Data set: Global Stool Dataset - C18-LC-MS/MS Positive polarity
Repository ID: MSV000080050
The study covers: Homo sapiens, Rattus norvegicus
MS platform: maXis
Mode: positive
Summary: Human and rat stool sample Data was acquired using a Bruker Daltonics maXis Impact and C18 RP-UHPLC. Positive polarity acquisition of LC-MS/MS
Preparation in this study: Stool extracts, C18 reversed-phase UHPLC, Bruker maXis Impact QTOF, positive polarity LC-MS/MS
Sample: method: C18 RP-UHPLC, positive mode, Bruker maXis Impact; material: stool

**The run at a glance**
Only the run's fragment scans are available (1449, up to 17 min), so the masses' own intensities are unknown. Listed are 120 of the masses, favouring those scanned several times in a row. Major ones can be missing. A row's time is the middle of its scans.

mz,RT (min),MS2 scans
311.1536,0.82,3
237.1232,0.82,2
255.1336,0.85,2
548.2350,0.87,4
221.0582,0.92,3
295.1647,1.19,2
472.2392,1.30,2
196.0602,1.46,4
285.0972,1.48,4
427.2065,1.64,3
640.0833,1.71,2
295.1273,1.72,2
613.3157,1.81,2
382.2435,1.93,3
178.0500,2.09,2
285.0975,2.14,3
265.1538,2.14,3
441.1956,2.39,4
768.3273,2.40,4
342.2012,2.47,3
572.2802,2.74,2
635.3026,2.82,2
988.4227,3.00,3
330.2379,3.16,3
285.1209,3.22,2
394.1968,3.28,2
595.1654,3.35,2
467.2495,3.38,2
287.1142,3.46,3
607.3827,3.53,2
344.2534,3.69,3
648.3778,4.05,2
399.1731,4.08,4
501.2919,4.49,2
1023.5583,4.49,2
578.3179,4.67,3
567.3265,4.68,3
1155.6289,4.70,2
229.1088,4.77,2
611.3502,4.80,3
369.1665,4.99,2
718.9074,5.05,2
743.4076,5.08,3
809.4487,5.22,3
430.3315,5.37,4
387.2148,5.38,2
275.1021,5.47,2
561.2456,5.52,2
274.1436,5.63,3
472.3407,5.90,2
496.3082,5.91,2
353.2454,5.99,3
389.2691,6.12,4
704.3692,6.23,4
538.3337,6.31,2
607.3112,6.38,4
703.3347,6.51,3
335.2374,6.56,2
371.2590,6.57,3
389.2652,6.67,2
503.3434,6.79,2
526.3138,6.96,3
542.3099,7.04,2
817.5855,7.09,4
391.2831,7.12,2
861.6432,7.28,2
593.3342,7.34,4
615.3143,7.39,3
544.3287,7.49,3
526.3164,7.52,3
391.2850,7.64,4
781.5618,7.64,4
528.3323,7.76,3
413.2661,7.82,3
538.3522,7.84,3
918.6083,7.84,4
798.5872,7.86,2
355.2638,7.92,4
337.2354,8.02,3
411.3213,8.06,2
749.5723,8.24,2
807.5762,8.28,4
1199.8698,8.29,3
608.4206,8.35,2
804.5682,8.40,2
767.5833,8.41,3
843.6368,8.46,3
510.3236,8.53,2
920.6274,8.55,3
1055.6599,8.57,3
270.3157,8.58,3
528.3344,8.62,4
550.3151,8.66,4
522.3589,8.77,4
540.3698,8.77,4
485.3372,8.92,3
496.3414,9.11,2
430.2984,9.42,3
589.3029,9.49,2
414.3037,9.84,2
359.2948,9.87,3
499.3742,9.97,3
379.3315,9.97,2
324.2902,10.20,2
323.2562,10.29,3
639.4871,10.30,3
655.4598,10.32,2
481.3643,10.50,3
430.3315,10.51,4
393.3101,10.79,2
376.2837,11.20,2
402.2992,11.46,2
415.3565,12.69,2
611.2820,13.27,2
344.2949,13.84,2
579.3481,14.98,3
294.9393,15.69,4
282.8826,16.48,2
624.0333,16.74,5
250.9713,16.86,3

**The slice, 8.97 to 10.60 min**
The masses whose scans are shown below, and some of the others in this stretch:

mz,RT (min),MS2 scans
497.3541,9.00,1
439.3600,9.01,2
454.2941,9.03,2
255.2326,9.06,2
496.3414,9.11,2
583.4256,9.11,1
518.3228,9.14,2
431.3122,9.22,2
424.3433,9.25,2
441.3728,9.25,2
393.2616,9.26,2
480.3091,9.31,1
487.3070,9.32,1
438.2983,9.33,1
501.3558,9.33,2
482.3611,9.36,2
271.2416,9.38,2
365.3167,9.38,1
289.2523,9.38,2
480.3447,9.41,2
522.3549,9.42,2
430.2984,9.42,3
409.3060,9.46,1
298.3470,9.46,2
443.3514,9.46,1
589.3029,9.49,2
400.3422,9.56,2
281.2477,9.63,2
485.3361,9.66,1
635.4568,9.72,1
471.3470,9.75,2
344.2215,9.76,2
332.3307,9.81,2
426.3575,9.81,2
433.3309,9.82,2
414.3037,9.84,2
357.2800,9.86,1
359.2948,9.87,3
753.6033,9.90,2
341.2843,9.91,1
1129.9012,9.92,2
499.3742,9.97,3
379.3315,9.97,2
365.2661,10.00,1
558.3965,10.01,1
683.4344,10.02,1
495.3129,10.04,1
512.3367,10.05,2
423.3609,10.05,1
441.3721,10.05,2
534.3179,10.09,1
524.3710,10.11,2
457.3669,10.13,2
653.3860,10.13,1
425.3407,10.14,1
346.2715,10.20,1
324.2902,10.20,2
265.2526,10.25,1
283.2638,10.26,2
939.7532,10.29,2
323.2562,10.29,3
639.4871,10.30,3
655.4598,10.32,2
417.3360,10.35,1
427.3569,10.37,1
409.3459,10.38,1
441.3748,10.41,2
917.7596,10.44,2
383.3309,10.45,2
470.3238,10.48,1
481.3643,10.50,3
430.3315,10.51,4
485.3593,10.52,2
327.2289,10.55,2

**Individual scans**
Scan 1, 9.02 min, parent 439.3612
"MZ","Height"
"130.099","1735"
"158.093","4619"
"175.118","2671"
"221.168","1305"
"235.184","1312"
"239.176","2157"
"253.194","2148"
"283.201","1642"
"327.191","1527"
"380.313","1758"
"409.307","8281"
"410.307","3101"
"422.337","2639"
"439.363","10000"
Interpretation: Composition C24H47N4O3+; not identified further. This scan alone may not settle the call. Confidence 0.91.
Assigned peaks:
  175.118 C6H15N4O2+
  283.201 C15H27N2O3+ loss of C9H20N2
  380.313 C23H42NO3+ loss of CH5N3
  422.337 C24H44N3O3+ loss of NH3
  439.363 C24H47N4O3+ precursor

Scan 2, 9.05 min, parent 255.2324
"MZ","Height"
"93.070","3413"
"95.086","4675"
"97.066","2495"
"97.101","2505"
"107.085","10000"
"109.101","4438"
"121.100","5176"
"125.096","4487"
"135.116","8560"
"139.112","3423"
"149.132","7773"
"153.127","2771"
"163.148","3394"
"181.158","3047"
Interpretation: Composition C16H31O2+; not identified further. Confidence 1.00.
Assigned peaks:
  93.070 C7H9+
  95.086 C7H11+ loss of C9H20O2
  97.066 C6H9O+ loss of C10H22O
  97.101 C7H13+ loss of C9H18O2
  107.085 C8H11+
  109.101 C8H13+ loss of C8H18O2
  121.100 C9H13+
  125.096 C8H13O+ loss of C8H18O
  135.116 C10H15+
  139.112 C9H15O+ loss of C7H16O
  153.127 C10H17O+ loss of C6H14O
  181.158 C12H21O+ loss of C4H10O

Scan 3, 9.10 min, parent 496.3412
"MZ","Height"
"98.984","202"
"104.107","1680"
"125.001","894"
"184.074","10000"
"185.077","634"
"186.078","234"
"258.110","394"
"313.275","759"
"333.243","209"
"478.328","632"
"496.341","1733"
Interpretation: Level 3: LPC 16:0 | C24H50NO7P | [M+H]+. The spectrum gives chain length, not branching or attachment site.
Assigned peaks:
  104.107 C5H14NO+
  125.001 C2H6O4P+
  478.328 C24H49NO6P+ loss of H2O
  496.341 C24H51NO7P+ precursor

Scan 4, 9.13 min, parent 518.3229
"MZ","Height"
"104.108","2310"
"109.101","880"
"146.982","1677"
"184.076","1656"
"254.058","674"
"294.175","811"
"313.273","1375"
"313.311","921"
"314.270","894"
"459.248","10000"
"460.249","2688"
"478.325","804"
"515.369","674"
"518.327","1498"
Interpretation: Elutes with scan 3, and together they fit one molecule, C24H50NO7P, as [M+H]+ there and [M+Na]+ here. A weak lead: LPC 16:0, C24H50NO7P, [M+Na]+. Confidence 0.61.
Assigned peaks:
  104.108 C5H14NO+
  109.101 C8H13+
  184.076 C12H10NO+
  313.273 C19H37O3+
  313.311 C20H41O2+
  314.270 C18H36NO3+
  459.248 C21H41NaO7P+ loss of C3H9N

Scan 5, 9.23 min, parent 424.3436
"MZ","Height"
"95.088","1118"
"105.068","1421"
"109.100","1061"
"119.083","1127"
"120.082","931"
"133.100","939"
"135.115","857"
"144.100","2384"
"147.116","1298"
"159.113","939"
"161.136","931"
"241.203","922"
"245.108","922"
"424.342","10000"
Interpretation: Tentative composition C25H46NO4+. This scan alone may not settle the call.

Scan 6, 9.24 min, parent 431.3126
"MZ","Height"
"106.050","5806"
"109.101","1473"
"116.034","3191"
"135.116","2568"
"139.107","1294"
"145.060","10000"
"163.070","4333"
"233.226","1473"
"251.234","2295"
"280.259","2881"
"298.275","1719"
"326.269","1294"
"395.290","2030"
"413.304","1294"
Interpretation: Tentatively N-3-hydroxy-13-methyl-hexadecanoyl glycyl-serine, CC(C)CCCCCCCCCCCC(O)CC(=O)NCC(=O)NC(CO)C(=O)O or a related isomer (C22H42N2O6, [M+H]+). Confidence 0.59.
Assigned peaks:
  106.050 C3H8NO3+
  109.101 C8H13+
  116.034 C4H6NO3+
  135.116 C10H15+
  145.060 C5H9N2O3+
  163.070 C5H11N2O4+
  233.226 C17H29+ loss of C5H14N2O6
  251.234 C17H31O+ loss of C5H12N2O5
  298.275 C18H36NO2+ loss of C4H7NO4
  326.269 C19H36NO3+ loss of C3H7NO3
  395.290 C22H39N2O4+ loss of 2 H2O

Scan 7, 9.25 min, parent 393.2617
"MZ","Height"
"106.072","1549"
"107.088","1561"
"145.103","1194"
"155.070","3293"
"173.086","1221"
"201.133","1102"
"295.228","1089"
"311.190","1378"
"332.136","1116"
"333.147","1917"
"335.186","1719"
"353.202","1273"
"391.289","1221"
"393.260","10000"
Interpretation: No confident formula. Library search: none.

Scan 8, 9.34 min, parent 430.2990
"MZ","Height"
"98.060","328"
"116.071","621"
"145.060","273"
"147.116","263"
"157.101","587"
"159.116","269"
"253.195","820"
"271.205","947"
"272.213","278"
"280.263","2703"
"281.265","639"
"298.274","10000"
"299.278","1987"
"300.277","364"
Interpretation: By mass alone: 157.101 C12H13+, 116.071 C5H10NO2+. No confident formula. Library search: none.

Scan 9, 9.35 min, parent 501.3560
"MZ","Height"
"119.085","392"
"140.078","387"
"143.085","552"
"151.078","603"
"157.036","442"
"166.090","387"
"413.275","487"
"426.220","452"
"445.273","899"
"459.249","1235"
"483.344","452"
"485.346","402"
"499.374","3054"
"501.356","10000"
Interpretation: Neutral losses: H2O to 483.344. By mass alone: 143.085 C11H11+. No confident formula. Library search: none.

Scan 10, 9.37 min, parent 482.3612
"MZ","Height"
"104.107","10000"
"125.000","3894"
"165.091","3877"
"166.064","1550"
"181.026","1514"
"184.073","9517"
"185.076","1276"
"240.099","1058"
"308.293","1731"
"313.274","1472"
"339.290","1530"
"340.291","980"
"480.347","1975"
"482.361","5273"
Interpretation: Likely the lipid LPC O-16:0 (C24H52NO6P, [M+H]+). Confidence 0.72.
Assigned peaks:
  104.107 C5H14NO+
  125.000 C2H6O4P+
  165.091 C10H13O2+
  184.073 C5H15NO4P+
  313.274 C19H37O3+
  339.290 C21H39O3+
  482.361 C24H53NO6P+ precursor

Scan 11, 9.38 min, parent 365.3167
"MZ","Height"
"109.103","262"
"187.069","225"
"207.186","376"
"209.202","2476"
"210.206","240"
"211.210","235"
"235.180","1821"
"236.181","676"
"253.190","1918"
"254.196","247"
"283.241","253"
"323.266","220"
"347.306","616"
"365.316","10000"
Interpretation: Composition C22H41N2O2+; not identified further. Confidence 0.97.
Assigned peaks:
  207.186 C13H23N2+ loss of C9H18O2
  209.202 C13H25N2+ loss of C9H16O2
  235.180 C14H23N2O+ loss of C8H18O
  253.190 C14H25N2O2+ loss of C8H16
  283.241 C21H31+
  323.266 C19H35N2O2+ loss of C3H6
  347.306 C22H39N2O+ loss of H2O
  365.316 C22H41N2O2+ precursor

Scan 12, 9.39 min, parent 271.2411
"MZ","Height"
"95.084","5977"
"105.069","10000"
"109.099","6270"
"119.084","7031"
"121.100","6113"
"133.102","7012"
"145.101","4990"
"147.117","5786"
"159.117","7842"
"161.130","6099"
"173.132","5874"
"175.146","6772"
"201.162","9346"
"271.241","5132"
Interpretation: Composition C20H31+; not identified further. Confidence 1.00.
Assigned peaks:
  95.084 C7H11+ loss of C13H20
  105.069 C8H9+ loss of C12H22
  119.084 C9H11+ loss of C11H20
  121.100 C9H13+ loss of C11H18
  133.102 C10H13+ loss of C10H18
  145.101 C11H13+ loss of C9H18
  147.117 C11H15+ loss of C9H16
  159.117 C12H15+ loss of C8H16
  173.132 C13H17+ loss of C7H14
  175.146 C13H19+ loss of C7H12
  201.162 C15H21+ loss of C5H10
  271.241 C20H31+ precursor

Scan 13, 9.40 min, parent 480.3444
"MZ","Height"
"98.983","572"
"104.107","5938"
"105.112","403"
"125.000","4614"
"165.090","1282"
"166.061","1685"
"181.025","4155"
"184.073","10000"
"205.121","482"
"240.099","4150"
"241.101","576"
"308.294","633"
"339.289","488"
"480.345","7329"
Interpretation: C24H51NO6P+; most likely C24H50NO6P as [M+H]+. No structure assigned. Confidence 0.96. Class: Glycerophospholipids.
Assigned peaks:
  98.983 H4O4P+
  104.107 C5H14NO+
  125.000 C2H6O4P+
  165.090 C10H13O2+
  166.061 C5H13NO3P+
  181.025 C5H10O5P+
  184.073 C5H15NO4P+
  205.121 C13H17O2+
  240.099 C8H19NO5P+
  308.294 C20H38NO+
  339.289 C21H39O3+
  480.345 C24H51NO6P+ precursor

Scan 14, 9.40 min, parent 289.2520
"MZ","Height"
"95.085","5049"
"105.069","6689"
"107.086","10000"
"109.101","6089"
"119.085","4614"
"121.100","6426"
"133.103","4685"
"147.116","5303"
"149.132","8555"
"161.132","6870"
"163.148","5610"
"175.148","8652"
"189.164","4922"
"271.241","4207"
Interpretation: Composition C20H33O+; not identified further. Confidence 1.00.
Assigned peaks:
  95.085 C7H11+ loss of C13H22O
  105.069 C8H9+ loss of C12H24O
  107.086 C8H11+ loss of C12H22O
  109.101 C8H13+ loss of C12H20O
  119.085 C9H11+ loss of C11H22O
  121.100 C9H13+ loss of C11H20O
  147.116 C11H15+ loss of C9H18O
  149.132 C11H17+ loss of C9H16O
  161.132 C12H17+ loss of C8H16O
  163.148 C12H19+ loss of C8H14O
  175.148 C13H19+ loss of C7H14O
  189.164 C14H21+ loss of C6H12O
  271.241 C20H31+ loss of H2O

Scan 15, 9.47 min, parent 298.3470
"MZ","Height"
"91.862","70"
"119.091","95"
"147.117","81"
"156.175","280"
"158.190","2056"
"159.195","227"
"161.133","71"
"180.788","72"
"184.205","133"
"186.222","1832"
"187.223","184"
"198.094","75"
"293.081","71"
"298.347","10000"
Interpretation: Tentative composition C20H44N+. This scan alone may not settle the call. Confidence 0.78.
Assigned peaks:
  156.175 C10H22N+ loss of C10H22
  158.190 C10H24N+ loss of C10H20
  184.205 C12H26N+ loss of C8H18
  186.222 C12H28N+ loss of C8H16
  298.347 C20H44N+ precursor

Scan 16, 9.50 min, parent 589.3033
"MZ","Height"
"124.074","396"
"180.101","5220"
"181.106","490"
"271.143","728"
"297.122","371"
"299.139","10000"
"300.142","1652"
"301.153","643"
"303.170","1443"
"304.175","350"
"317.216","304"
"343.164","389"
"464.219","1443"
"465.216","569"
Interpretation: Tentatively C=CC1=C(C)C(Cc2[nH]c(Cc3[nH]c(C=C4NC(=O)C(C)=C4CC)c(C)c3CCC(=O)O)c(CCC(=O)O)c2C)NC1=O or a related isomer (C33H40N4O6, [M+H]+). Confidence 0.51.
Assigned peaks:
  180.101 C10H14NO2+
  271.143 C16H19N2O2+
  301.153 C17H21N2O3+
  465.216 C30H29N2O3+

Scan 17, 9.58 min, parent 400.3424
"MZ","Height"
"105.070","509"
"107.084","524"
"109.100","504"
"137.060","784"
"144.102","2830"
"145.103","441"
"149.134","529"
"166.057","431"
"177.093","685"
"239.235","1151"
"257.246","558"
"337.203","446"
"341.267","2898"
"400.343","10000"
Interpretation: Composition C23H46NO4+; not identified further.

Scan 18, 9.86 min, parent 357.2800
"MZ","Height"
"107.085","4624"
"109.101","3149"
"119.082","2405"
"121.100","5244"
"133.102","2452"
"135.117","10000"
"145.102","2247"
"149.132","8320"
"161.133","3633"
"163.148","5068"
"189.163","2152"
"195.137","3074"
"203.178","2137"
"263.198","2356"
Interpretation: Tentative composition C24H37O2+. Confidence 0.54.
Assigned peaks:
  107.085 C8H11+
  109.101 C8H13+
  121.100 C9H13+
  133.102 C10H13+
  135.117 C10H15+
  149.132 C11H17+
  161.133 C12H17+ loss of C12H20O2
  163.148 C12H19+ loss of C12H18O2
  189.163 C14H21+ loss of C10H16O2
  195.137 C12H19O2+ loss of C12H18
  203.178 C15H23+ loss of C9H14O2
  263.198 C17H27O2+ loss of C7H10

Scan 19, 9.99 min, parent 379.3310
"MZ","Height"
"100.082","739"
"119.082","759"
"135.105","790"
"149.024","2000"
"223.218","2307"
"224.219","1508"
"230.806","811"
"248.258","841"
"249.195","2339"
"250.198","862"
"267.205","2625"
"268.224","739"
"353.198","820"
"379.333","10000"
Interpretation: Formula candidates: C23H43N2O2+, score 0.26. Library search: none.

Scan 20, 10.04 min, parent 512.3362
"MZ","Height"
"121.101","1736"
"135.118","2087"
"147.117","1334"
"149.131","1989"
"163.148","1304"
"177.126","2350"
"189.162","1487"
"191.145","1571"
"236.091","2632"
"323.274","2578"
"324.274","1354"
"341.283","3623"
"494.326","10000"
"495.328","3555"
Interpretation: Composition C31H46NO5+; not identified further. Confidence 0.98. Class: Steroids and steroid derivatives.
Assigned peaks:
  121.101 C9H13+
  135.118 C10H15+
  147.117 C11H15+
  149.131 C11H17+
  163.148 C12H19+
  177.126 C12H17O+
  189.162 C14H21+
  236.091 C12H14NO4+
  323.274 C24H35+ loss of C7H11NO5
  341.283 C24H37O+ loss of C7H9NO4
  494.326 C31H44NO4+ loss of H2O

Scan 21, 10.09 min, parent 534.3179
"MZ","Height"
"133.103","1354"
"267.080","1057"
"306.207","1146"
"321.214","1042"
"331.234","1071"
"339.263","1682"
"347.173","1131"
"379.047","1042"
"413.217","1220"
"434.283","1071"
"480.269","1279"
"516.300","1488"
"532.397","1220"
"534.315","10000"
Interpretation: C31H45NNaO5+; most likely C31H45NO5 as [M+Na]+. No structure assigned. Another ion of the same compound would help confirm this. Confidence 0.90.
Assigned peaks:
  267.080 C20H11O+
  306.207 C18H28NO3+
  321.214 C21H30NaO+
  339.263 C22H36NaO+ loss of C9H9NO4
  534.315 C31H45NNaO5+ precursor

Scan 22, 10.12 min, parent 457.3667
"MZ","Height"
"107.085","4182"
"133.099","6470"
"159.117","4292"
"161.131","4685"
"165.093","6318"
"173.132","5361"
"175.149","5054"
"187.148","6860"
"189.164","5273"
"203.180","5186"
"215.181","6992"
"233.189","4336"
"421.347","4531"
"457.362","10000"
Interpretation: Composition C30H49O3+; not identified further. Confidence 0.99.
Assigned peaks:
  107.085 C8H11+
  133.099 C10H13+
  159.117 C12H15+
  161.131 C12H17+
  173.132 C13H17+
  175.149 C13H19+
  187.148 C14H19+
  189.164 C14H21+
  203.180 C15H23+
  215.181 C16H23+
  233.189 C16H25O+
  421.347 C30H45O+ loss of 2 H2O
  457.362 C30H49O3+ precursor

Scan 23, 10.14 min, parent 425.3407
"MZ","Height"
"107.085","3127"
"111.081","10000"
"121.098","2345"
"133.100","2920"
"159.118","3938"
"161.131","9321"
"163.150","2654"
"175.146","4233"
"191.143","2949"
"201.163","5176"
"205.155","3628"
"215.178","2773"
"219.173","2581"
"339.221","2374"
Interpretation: Tentative composition C29H45O2+. Confidence 0.65.
Assigned peaks:
  107.085 C8H11+
  111.081 C7H11O+
  133.100 C10H13+
  161.131 C12H17+
  175.146 C13H19+
  191.143 C13H19O+
  201.163 C15H21+
  215.178 C16H23+
  219.173 C15H23O+

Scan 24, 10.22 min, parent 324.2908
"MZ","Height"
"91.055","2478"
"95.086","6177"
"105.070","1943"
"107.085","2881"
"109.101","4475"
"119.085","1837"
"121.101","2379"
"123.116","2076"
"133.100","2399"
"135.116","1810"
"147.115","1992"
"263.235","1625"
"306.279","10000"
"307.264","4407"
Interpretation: C20H38NO2+; most likely C20H37NO2 as [M+H]+. No structure assigned. Confidence 0.94.
Assigned peaks:
  91.055 C7H7+
  95.086 C7H11+
  105.070 C8H9+
  107.085 C8H11+
  109.101 C8H13+
  119.085 C9H11+
  121.101 C9H13+
  123.116 C9H15+
  133.100 C10H13+
  135.116 C10H15+ loss of C10H23NO2
  147.115 C11H15+
  263.235 C18H31O+ loss of C2H7NO
  306.279 C20H36NO+ loss of H2O
  307.264 C20H35O2+ loss of NH3

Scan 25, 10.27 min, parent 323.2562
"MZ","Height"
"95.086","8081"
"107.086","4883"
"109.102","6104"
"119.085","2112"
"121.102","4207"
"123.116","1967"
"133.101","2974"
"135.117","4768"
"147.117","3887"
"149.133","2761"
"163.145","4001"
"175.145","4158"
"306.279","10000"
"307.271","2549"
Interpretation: Tentative composition C20H35O3+. Confidence 0.85.
Assigned peaks:
  95.086 C7H11+
  107.086 C8H11+
  109.102 C8H13+
  119.085 C9H11+
  121.102 C9H13+
  123.116 C9H15+
  133.101 C10H13+ loss of C10H22O3
  135.117 C10H15+ loss of C10H20O3
  147.117 C11H15+ loss of C9H20O3
  149.133 C11H17+ loss of C9H18O3

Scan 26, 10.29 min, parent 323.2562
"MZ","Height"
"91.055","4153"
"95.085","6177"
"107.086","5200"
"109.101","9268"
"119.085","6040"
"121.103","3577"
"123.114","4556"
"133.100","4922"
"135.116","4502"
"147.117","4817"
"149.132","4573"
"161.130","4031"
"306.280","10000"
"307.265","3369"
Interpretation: Tentative composition C20H35O3+. Confidence 0.76.
Assigned peaks:
  91.055 C7H7+
  95.085 C7H11+
  107.086 C8H11+
  109.101 C8H13+
  119.085 C9H11+
  133.100 C10H13+ loss of C10H22O3
  135.116 C10H15+ loss of C10H20O3
  147.117 C11H15+ loss of C9H20O3
  149.132 C11H17+ loss of C9H18O3

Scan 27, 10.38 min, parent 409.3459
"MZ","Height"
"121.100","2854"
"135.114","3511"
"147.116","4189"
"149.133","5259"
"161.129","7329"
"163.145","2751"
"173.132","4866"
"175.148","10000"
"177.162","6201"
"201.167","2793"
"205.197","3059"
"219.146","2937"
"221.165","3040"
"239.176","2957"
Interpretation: Tentative composition C29H45O+. Some main peaks are unassigned, so the spectrum may be mixed.

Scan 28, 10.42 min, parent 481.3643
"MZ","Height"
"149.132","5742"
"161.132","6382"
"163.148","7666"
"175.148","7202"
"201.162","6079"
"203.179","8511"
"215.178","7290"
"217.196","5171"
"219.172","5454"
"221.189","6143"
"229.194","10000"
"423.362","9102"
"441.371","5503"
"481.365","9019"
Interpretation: C30H50NaO3+; most likely C30H50O3 as [M+Na]+. No structure assigned. Confidence 0.86.
Assigned peaks:
  149.132 C11H17+
  161.132 C12H17+
  163.148 C12H19+
  175.148 C13H19+
  203.179 C15H23+
  215.178 C16H23+
  217.196 C16H25+
  221.189 C15H25O+
  229.194 C17H25+
  481.365 C30H50NaO3+ precursor

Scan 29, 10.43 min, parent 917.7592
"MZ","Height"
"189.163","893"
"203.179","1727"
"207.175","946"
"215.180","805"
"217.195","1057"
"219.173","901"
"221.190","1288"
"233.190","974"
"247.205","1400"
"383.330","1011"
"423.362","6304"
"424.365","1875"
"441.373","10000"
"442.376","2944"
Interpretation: Appears at about the same time as scan 28, and together they fit one molecule, C30H50O3, as [M+Na]+ there and [2M+H]+ here. That would make the ion C60H101O6+.
Assigned peaks:
  189.163 C14H21+
  203.179 C15H23+
  207.175 C14H23O+
  215.180 C16H23+
  217.195 C16H25+
  219.173 C15H23O+
  221.190 C15H25O+
  233.190 C16H25O+
  247.205 C17H27O+
  383.330 C27H43O+
  423.362 C30H47O+
  441.373 C30H49O2+

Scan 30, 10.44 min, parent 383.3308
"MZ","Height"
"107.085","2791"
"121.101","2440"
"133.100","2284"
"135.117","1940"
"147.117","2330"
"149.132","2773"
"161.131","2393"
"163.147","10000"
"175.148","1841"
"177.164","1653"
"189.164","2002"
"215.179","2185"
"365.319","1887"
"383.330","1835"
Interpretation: Composition C27H43O+; not identified further. Confidence 1.00.
Assigned peaks:
  107.085 C8H11+
  121.101 C9H13+
  133.100 C10H13+
  135.117 C10H15+
  147.117 C11H15+
  149.132 C11H17+
  161.131 C12H17+
  163.147 C12H19+
  175.148 C13H19+
  177.164 C13H21+
  189.164 C14H21+ loss of C13H22O
  215.179 C16H23+ loss of C11H20O
  365.319 C27H41+ loss of H2O
  383.330 C27H43O+ precursor

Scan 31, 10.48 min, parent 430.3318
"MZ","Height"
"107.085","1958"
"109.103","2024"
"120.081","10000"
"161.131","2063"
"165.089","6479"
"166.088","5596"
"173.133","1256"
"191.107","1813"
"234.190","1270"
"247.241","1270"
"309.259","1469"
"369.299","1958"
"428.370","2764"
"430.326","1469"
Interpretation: Tentative composition C27H44NO3+. Confidence 0.79.
Assigned peaks:
  107.085 C8H11+
  120.081 C8H10N+
  161.131 C12H17+
  173.133 C13H17+
  191.107 C12H15O2+
  247.241 C18H31+ loss of C9H13NO3
  309.259 C23H33+ loss of C4H11NO3
  430.326 C27H44NO3+ precursor

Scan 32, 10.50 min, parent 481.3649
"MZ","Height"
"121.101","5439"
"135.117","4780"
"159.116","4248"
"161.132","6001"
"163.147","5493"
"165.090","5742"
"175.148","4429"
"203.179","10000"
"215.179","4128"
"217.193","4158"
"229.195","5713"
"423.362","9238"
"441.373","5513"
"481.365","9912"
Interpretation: C30H50NaO3+; most likely C30H50O3 as [M+Na]+. No structure assigned. This scan alone may not settle the call. Confidence 0.81.
Assigned peaks:
  121.101 C9H13+
  135.117 C10H15+
  159.116 C12H15+
  161.132 C12H17+
  163.147 C12H19+
  165.090 C10H13O2+
  175.148 C13H19+
  203.179 C15H23+
  215.179 C16H23+
  229.195 C17H25+
  423.362 C30H47O+
  441.373 C30H49O2+ loss of HNaO
  481.365 C30H50NaO3+ precursor

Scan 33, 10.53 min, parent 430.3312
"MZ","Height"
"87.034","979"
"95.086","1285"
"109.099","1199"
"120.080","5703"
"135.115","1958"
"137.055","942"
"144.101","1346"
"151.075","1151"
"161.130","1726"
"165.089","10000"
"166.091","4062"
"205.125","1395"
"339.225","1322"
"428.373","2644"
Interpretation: Tentative composition C27H44NO3+. Confidence 0.56.
Assigned peaks:
  95.086 C7H11+
  109.099 C8H13+
  120.080 C8H10N+
  135.115 C10H15+
  144.101 C7H14NO2+
  151.075 C9H11O2+
  161.130 C12H17+
  165.089 C10H13O2+

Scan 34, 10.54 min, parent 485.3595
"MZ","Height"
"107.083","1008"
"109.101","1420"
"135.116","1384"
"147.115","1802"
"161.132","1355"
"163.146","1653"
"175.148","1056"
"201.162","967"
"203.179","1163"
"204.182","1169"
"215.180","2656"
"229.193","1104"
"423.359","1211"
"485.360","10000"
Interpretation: Tentative composition C31H49O4+. Confidence 0.52.
Assigned peaks:
  109.101 C8H13+
  135.116 C10H15+
  147.115 C11H15+
  161.132 C12H17+
  175.148 C13H19+
  201.162 C15H21+
  203.179 C15H23+
  215.180 C16H23+
  229.193 C17H25+
  423.359 C30H47O+ loss of CH2O3
  485.360 C31H49O4+ precursor

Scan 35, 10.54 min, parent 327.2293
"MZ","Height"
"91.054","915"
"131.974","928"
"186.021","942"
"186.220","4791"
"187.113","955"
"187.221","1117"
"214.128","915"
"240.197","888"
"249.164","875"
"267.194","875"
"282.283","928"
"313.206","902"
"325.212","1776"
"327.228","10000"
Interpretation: Tentative composition C20H32NaO2+. This scan alone may not settle the call.

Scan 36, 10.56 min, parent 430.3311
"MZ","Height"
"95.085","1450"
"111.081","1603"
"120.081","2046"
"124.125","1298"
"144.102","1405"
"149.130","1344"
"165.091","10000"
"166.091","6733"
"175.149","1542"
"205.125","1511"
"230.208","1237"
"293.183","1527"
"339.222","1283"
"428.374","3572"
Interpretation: Tentative composition C27H44NO3+. Confidence 0.54.
Assigned peaks:
  95.085 C7H11+
  111.081 C7H11O+
  120.081 C8H10N+
  144.102 C7H14NO2+
  149.130 C11H17+
  165.091 C10H13O2+
  175.149 C13H19+

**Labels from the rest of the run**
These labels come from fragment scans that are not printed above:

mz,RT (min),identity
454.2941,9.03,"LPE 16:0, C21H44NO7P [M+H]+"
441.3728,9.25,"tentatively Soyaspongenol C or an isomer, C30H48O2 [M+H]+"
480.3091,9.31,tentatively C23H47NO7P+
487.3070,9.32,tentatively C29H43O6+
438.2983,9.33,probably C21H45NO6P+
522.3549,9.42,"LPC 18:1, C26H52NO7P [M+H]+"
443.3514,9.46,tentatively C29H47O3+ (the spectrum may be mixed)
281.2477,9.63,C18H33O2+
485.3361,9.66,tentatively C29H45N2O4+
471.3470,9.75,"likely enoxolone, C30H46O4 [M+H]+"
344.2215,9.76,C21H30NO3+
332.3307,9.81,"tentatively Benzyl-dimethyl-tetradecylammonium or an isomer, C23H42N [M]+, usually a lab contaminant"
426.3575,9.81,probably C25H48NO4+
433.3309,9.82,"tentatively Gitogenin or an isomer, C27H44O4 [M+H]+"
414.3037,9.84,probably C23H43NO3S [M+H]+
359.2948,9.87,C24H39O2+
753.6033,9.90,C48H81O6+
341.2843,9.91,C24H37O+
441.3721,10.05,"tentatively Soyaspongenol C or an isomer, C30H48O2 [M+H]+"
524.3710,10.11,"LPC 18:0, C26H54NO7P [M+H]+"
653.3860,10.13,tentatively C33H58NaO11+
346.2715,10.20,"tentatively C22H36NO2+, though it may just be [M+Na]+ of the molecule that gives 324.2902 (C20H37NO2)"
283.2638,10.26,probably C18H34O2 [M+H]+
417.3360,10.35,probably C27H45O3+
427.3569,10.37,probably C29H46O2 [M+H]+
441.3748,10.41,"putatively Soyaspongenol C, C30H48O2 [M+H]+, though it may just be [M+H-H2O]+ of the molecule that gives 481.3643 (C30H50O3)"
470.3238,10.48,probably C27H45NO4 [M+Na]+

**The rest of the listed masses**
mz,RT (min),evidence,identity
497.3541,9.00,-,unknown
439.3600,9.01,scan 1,probably C24H47N4O3+
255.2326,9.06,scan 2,C16H31O2+
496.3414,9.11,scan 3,"LPC 16:0, C24H50NO7P [M+H]+"
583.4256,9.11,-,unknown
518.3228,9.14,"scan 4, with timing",probably [M+Na]+ of the molecule that gives 496.3414 (LPC 16:0)
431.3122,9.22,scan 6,"tentatively N-3-hydroxy-13-methyl-hexadecanoyl glycyl-serine or an isomer, C22H42N2O6 [M+H]+"
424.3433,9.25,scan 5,tentatively C25H46NO4+
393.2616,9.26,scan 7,unknown
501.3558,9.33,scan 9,unknown
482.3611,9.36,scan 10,"likely LPC O-16:0, C24H52NO6P [M+H]+"
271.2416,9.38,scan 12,C20H31+
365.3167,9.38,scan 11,C22H41N2O2+
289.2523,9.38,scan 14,C20H33O+
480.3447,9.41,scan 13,probably C24H50NO6P [M+H]+
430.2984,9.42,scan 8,unknown
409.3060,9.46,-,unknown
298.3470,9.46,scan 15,tentatively C20H44N+
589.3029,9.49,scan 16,"tentatively C=CC1=C(C)C(Cc2[nH]c(Cc3[nH]c(C=C4NC(=O)C(C)=C4CC)c(C)c3CCC(=O)O)c(CCC(=O)O)c2C)NC1=O or an isomer, C33H40N4O6 [M+H]+"
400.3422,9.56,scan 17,probably C23H46NO4+
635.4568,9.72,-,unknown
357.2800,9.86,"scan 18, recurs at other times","tentatively C24H37O2+ (perhaps background, or a peak's tail)"
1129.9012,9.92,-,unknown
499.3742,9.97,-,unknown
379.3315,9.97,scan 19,unknown
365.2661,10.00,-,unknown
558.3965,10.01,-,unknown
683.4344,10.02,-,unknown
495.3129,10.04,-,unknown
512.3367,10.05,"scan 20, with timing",probably [M+H]+ of the molecule that gives 534.3179 (C31H45NO5)
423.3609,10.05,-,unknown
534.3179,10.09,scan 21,probably C31H45NO5 [M+Na]+
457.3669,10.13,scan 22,C30H49O3+
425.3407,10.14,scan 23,tentatively C29H45O2+
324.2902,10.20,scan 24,probably C20H37NO2 [M+H]+
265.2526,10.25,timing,probably [M+H-H2O]+ of the molecule that gives 283.2638 (C18H34O2)
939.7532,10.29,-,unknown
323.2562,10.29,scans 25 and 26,tentatively C20H35O3+
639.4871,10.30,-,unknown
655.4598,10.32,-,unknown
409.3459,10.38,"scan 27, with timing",probably [M+H-H2O]+ of the molecule that gives 427.3569 (C29H46O2)
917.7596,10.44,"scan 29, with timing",probably [2M+H]+ of the molecule that gives 481.3643 (C30H50O3)
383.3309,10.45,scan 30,C27H43O+
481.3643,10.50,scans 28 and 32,probably C30H50O3 [M+Na]+
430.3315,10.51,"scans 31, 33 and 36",tentatively C27H44NO3+
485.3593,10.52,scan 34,tentatively C31H49O4+
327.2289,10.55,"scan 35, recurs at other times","tentatively C20H32NaO2+ (perhaps background, or a peak's tail)"

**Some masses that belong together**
- At 9.11 min, 2 masses probably come from one molecule, LPC 16:0 (C24H50NO7P): 496.3414 [M+H]+ and 518.3228 [M+Na]+.
- At 10.09 min, 2 masses probably come from one molecule, C31H45NO5: 534.3179 [M+Na]+ and 512.3367 [M+H]+.
- At 10.26 min, 2 masses probably come from one molecule, C18H34O2: 283.2638 [M+H]+ and 265.2526 [M+H-H2O]+.
- At 10.37 min, 2 masses probably come from one molecule, C29H46O2: 427.3569 [M+H]+ and 409.3459 [M+H-H2O]+.
- At 10.50 min, 2 masses probably come from one molecule, C30H50O3: 481.3643 [M+Na]+ and 917.7596 [2M+H]+.